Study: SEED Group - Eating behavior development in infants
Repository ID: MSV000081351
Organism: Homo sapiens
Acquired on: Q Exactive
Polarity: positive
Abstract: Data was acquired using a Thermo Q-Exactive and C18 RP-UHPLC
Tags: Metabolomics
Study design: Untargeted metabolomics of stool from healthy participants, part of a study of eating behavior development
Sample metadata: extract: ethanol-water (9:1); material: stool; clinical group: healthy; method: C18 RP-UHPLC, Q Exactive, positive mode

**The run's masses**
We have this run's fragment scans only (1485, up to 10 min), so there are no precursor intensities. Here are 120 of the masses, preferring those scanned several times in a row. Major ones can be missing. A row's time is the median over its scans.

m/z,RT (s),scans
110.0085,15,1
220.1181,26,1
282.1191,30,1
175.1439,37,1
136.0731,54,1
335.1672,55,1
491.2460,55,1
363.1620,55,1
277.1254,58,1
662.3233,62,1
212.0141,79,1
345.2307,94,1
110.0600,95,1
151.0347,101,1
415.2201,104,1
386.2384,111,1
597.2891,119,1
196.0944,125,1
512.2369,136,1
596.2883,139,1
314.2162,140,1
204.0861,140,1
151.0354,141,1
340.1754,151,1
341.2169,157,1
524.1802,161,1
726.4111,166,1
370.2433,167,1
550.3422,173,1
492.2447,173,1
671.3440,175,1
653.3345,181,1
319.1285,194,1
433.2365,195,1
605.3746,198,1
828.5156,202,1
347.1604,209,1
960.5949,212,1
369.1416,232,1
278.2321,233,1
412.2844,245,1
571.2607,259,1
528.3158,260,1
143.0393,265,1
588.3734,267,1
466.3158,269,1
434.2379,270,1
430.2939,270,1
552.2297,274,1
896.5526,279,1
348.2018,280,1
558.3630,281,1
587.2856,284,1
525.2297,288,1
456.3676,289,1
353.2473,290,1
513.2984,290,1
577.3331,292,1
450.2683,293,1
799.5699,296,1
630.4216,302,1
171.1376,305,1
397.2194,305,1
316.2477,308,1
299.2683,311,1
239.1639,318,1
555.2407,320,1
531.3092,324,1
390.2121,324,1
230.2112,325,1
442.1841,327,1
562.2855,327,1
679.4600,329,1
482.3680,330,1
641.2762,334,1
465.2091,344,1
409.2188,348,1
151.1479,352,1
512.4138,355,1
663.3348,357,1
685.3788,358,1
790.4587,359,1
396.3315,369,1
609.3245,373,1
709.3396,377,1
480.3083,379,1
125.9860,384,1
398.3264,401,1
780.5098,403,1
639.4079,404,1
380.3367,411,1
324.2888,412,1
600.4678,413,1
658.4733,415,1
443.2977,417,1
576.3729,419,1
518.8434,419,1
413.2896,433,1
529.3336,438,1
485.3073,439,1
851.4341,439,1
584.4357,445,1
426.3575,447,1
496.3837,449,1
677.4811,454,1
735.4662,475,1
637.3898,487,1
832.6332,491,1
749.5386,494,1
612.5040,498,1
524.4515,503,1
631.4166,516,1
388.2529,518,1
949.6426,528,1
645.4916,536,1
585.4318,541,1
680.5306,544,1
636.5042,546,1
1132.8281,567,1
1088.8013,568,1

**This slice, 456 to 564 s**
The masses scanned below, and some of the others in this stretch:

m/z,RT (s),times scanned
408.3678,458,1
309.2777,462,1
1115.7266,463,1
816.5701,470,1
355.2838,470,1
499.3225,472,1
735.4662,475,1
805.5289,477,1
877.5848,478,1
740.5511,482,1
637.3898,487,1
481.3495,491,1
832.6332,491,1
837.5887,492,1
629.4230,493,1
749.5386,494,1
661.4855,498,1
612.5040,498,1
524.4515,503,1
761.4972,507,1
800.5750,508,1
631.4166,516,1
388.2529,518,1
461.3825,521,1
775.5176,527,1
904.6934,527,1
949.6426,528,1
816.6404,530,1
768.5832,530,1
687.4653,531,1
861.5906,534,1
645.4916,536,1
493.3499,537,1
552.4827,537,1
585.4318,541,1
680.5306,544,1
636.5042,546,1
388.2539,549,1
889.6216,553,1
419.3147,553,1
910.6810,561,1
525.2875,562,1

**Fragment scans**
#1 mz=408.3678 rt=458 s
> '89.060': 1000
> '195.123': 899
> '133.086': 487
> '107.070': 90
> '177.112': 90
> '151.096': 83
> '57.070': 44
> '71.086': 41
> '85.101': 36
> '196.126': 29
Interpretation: Likely formula C22H46O5 ([M+NH4]+, ion C22H50NO5+). Estimated probability 0.94. Class: Organooxygen compounds.
Assigned peaks:
57.070 C4H9+
71.086 C5H11+
107.070 C4H11O3+
151.096 C6H15O4+
195.123 C8H19O5+
Candidates for C22H46O5 [M+NH4]+, with the chance of each:
0.61 2-[2-[2-(2-tetradecoxyethoxy)ethoxy]ethoxy]ethanol, CCCCCCCCCCCCCCOCCOCCOCCOCCO
0.39 none of these

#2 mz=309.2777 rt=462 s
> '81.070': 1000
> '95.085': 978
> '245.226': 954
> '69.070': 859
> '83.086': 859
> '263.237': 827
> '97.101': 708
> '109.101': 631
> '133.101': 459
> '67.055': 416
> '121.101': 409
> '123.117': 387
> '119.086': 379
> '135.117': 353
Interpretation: Likely formula C20H36O2 ([M+H]+, ion C20H37O2+). Estimated probability 0.70. Class: Fatty Acyls.
Assigned peaks:
67.055 C5H7+
69.070 C5H9+
81.070 C6H9+
83.086 C6H11+
95.085 C7H11+
97.101 C7H13+
109.101 C8H13+
119.086 C9H11+
121.101 C9H13+
123.117 C9H15+
135.117 C10H15+
245.226 C18H29+
263.237 C18H31O+ loss of C2H6O

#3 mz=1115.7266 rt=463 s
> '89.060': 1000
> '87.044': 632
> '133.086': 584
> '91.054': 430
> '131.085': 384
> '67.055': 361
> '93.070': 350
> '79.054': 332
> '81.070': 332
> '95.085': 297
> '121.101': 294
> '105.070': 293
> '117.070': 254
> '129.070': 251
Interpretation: By mass alone: 131.085 C10H11+, 129.070 C10H9+, 121.101 C9H13+, 117.070 C9H9+, 105.070 C8H9+, 95.085 C7H11+, 93.070 C7H9+, 91.054 C7H7+, 89.060 C4H9O2+, 87.044 C4H7O2+, 81.070 C6H9+, 79.054 C6H7+, 67.055 C5H7+. Commonly read as 91.054 (benzyl or tropylium), 89.060 (polyethylene glycol unit), though other structures fit. Formula: undetermined. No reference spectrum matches.

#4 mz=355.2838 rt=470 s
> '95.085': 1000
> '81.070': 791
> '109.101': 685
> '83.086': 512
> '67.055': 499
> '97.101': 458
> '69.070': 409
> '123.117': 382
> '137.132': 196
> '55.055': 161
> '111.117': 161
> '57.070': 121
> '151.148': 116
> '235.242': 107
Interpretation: Composition C21H39O4+; not identified further. Estimated probability 1.00.
Assigned peaks:
55.055 C4H7+
57.070 C4H9+
67.055 C5H7+
69.070 C5H9+
81.070 C6H9+
83.086 C6H11+
95.085 C7H11+
97.101 C7H13+
109.101 C8H13+
111.117 C8H15+
123.117 C9H15+
137.132 C10H17+
151.148 C11H19+
235.242 C17H31+

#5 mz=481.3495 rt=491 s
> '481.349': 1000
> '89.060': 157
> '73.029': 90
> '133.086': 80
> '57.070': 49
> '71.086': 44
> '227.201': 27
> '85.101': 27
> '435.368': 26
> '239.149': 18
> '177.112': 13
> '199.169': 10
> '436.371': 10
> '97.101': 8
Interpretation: Likely formula C26H50O6 ([M+Na]+, ion C26H50NaO6+). Another ion of the same compound would help confirm this. Estimated probability 0.91.
Assigned peaks:
57.070 C4H9+
71.086 C5H11+
73.029 C3H5O2+
85.101 C6H13+
97.101 C7H13+
199.169 C12H23O2+
227.201 C14H27O2+
239.149 C10H23O6+
481.349 C26H50NaO6+ precursor

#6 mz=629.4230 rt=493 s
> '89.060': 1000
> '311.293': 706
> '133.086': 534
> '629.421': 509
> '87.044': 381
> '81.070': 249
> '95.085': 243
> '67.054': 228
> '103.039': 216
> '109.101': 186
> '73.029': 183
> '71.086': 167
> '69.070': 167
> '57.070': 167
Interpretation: Tentative composition C32H62NaO10+. Another ion of the same compound would help confirm this. Estimated probability 0.68.
Assigned peaks:
57.070 C4H9+
67.054 C5H7+
69.070 C5H9+
71.086 C5H11+
73.029 C3H5O2+
81.070 C6H9+
87.044 C4H7O2+
89.060 C4H9O2+
95.085 C7H11+
103.039 C4H7O3+
109.101 C8H13+
311.293 C20H39O2+
629.421 C32H62NaO10+ precursor

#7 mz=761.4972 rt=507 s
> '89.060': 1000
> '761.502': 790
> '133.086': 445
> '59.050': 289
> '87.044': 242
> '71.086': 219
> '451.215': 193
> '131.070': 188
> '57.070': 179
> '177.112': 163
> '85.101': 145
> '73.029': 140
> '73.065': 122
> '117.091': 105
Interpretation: Tentative composition C38H74NaO13+. This scan alone may not settle the call. Estimated probability 0.56.
Assigned peaks:
57.070 C4H9+
59.050 C3H7O+
71.086 C5H11+
73.029 C3H5O2+
73.065 C4H9O+
85.101 C6H13+
87.044 C4H7O2+
89.060 C4H9O2+
117.091 C6H13O2+
131.070 C6H11O3+
177.112 C8H17O4+
761.502 C38H74NaO13+ precursor
Candidates for C38H74O13 [M+Na]+, with the chance of each:
0.40 CCCCCCCCCCCCCCCCCC(=O)OCCOCCOCCOCCOCCOCCOCCOCCOCCOCC(=O)O
0.60 none of these

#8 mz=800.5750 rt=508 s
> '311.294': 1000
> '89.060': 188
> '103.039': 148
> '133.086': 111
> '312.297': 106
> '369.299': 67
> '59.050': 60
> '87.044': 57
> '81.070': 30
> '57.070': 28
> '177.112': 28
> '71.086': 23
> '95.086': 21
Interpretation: [M+NH4]+ of C40H78O14; probably CCCCCCCCCCCCCCCCCC(=O)OCCOCCOCCOCCOCCOCCOCCOCCOCCOCCOCC(=O)O or a near isomer. Estimated probability 0.74. Class: Carboxylic acids and derivatives.
Assigned peaks:
59.050 C3H7O+
87.044 C4H7O2+
89.060 C4H9O2+
103.039 C4H7O3+
311.294 C20H39O2+
369.299 C22H41O4+

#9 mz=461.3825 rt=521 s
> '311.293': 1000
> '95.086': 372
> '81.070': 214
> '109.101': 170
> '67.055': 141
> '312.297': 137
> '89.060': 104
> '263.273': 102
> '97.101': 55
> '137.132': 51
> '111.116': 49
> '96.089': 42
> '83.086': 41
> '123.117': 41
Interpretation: Likely formula C26H52O6 ([M+H]+, ion C26H53O6+). Estimated probability 0.98.
Assigned peaks:
67.055 C5H7+
81.070 C6H9+
83.086 C6H11+
95.086 C7H11+
97.101 C7H13+
109.101 C8H13+
111.116 C8H15+
123.117 C9H15+
137.132 C10H17+
311.293 C20H39O2+
Candidates for C26H52O6 [M+H]+, with the chance of each:
0.42 2-[2-[2-(2-hydroxyethoxy)ethoxy]ethoxy]ethyl octadecanoate, CCCCCCCCCCCCCCCCCC(=O)OCCOCCOCCOCCO
0.58 none of these

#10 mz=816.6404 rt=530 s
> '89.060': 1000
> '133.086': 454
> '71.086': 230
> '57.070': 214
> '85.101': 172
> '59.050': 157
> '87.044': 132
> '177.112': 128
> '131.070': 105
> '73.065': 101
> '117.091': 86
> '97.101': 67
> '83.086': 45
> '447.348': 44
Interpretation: Likely formula C42H86O13 ([M+NH4]+, ion C42H90NO13+). Estimated probability 0.97. Class: Organooxygen compounds.
Assigned peaks:
57.070 C4H9+
59.050 C3H7O+
71.086 C5H11+
73.065 C4H9O+
83.086 C6H11+
85.101 C6H13+
87.044 C4H7O2+
89.060 C4H9O2+
97.101 C7H13+
117.091 C6H13O2+
131.070 C6H11O3+
177.112 C8H17O4+
447.348 C28H47O4+
Candidates for C42H86O13 [M+NH4]+, with the chance of each:
0.49 CCCCCCCCCCCCCCCCCCOCCOCCOCCOCCOCCOCCOCCOCCOCCOCCOCCOCCO
0.51 none of these

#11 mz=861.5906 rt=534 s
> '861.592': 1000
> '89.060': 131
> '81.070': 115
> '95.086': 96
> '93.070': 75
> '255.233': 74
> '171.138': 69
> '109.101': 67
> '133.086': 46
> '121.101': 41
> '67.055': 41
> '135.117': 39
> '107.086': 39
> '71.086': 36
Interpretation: Likely formula C44H86O14 ([M+Na]+, ion C44H86NaO14+). Another ion of the same compound would help confirm this. Estimated probability 0.91.
Assigned peaks:
67.055 C5H7+
71.086 C5H11+
81.070 C6H9+
89.060 C4H9O2+
93.070 C7H9+
95.086 C7H11+
107.086 C8H11+
109.101 C8H13+
121.101 C9H13+
135.117 C10H15+
171.138 C10H19O2+
255.233 C16H31O2+
861.592 C44H86NaO14+ precursor

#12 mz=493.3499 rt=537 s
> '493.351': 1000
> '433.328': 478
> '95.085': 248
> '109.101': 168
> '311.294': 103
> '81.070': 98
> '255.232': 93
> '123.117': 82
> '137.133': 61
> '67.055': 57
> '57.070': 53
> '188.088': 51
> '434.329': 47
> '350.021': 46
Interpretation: Likely formula C27H50O6 ([M+Na]+, ion C27H50NaO6+). Estimated probability 0.94.
Assigned peaks:
57.070 C4H9+
67.055 C5H7+
81.070 C6H9+
95.085 C7H11+
109.101 C8H13+
123.117 C9H15+
137.133 C10H17+
255.232 C16H31O2+
311.294 C20H39O2+
433.328 C25H46NaO4+ loss of C2H4O2
493.351 C27H50NaO6+ precursor

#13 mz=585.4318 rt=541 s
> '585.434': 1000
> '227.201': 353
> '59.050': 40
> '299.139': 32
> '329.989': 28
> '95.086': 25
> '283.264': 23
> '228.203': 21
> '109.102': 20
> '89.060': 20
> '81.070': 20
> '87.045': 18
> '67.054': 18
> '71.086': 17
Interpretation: Likely formula C31H62O8 ([M+Na]+, ion C31H62NaO8+). Estimated probability 0.94.
Assigned peaks:
59.050 C3H7O+
67.054 C5H7+
71.086 C5H11+
81.070 C6H9+
87.045 C4H7O2+
95.086 C7H11+
109.102 C8H13+
227.201 C14H27O2+
585.434 C31H62NaO8+ precursor
Candidates for C31H62O8 [M+Na]+, with the chance of each:
0.48 CCCCCCCCCCCC(=O)OCCOCCOCCOCCOCCOCCOCCCCCCC
0.52 none of these

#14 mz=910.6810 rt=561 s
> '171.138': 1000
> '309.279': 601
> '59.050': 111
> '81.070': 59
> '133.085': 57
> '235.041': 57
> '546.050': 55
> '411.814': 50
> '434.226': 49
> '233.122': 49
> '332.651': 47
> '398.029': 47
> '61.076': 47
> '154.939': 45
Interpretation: Tentative composition C48H96NO14+. Estimated probability 0.50.
Assigned peaks:
59.050 C3H7O+
81.070 C6H9+
171.138 C10H19O2+
309.279 C20H37O2+
Candidates for C48H92O14 [M+NH4]+, with the chance of each:
0.12 CCCCCCCCC=CCCCCCCCC(=O)OCCOCCOCCOCCOCCOCCOCCOCCOCCOCCOCCOC(=O)CCCCCCC (in silico)
0.88 none of these

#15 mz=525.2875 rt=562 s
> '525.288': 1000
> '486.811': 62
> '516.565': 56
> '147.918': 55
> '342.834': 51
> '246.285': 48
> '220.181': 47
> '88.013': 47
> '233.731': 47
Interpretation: Tentative composition C22H46NaO12+. Another ion of the same compound would help confirm this.

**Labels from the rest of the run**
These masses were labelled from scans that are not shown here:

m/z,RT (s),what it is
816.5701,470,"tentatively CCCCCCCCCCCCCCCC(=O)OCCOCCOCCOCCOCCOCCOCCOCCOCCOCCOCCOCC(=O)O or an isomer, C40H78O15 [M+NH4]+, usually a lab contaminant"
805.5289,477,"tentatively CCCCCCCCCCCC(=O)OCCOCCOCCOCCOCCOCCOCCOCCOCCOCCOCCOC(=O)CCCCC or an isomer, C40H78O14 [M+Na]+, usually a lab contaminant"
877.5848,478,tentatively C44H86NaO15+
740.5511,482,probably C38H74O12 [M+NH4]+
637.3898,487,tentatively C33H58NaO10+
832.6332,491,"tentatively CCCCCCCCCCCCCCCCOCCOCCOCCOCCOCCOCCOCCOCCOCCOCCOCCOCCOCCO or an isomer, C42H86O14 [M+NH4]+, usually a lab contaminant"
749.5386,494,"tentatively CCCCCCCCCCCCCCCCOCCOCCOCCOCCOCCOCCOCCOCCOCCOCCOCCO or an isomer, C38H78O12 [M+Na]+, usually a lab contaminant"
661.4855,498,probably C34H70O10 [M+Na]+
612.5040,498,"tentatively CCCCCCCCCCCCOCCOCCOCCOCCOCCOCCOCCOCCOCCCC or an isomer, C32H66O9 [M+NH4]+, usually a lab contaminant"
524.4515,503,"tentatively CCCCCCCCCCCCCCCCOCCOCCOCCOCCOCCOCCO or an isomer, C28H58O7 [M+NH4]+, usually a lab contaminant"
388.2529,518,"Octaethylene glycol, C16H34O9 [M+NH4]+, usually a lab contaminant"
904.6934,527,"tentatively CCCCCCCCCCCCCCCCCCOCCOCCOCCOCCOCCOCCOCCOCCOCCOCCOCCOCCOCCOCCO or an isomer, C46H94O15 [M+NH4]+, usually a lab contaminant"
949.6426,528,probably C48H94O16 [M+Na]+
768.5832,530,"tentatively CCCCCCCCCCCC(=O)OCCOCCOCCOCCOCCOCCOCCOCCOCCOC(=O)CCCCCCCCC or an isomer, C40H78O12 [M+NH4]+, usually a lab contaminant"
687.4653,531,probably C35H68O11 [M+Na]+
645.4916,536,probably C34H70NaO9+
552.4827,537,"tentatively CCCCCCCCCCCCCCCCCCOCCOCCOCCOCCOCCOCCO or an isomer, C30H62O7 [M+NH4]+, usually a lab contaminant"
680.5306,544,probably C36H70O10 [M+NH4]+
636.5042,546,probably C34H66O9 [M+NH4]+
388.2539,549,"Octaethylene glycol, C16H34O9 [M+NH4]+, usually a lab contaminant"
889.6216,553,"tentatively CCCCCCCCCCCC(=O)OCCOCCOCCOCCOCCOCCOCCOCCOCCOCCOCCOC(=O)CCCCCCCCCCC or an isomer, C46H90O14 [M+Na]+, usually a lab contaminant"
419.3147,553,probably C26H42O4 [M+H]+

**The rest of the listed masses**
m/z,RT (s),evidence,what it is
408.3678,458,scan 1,"probably C22H46O5 [M+NH4]+, in a PEG-type series, so probably a contaminant"
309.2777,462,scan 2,probably C20H36O2 [M+H]+
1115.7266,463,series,"probably an ethoxylated polymer, in a series 44.026 Da apart in neutral mass"
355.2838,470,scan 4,C21H39O4+
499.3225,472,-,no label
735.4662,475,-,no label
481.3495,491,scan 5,probably C26H50O6 [M+Na]+
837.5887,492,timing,"probably [M+Na]+ of the molecule that gives 832.6332 (C42H86O14), usually a lab contaminant"
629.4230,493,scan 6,tentatively C32H62NaO10+
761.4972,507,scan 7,tentatively C38H74NaO13+
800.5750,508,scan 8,"likely CCCCCCCCCCCCCCCCCC(=O)OCCOCCOCCOCCOCCOCCOCCOCCOCCOCCOCC(=O)O or an isomer, C40H78O14 [M+NH4]+, usually a lab contaminant"
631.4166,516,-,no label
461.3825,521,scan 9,probably C26H52O6 [M+H]+
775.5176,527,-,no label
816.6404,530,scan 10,probably C42H86O13 [M+NH4]+
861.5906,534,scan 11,probably C44H86O14 [M+Na]+
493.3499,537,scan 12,probably C27H50O6 [M+Na]+
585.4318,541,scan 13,probably C31H62O8 [M+Na]+
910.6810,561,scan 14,tentatively C48H96NO14+
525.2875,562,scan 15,tentatively C22H46NaO12+

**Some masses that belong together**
- At 491 s, 2 masses probably come from one molecule, tentatively CCCCCCCCCCCCCCCCOCCOCCOCCOCCOCCOCCOCCOCCOCCOCCOCCOCCOCCO or an isomer (C42H86O14), usually a lab contaminant: 832.6332 [M+NH4]+ and 837.5887 [M+Na]+.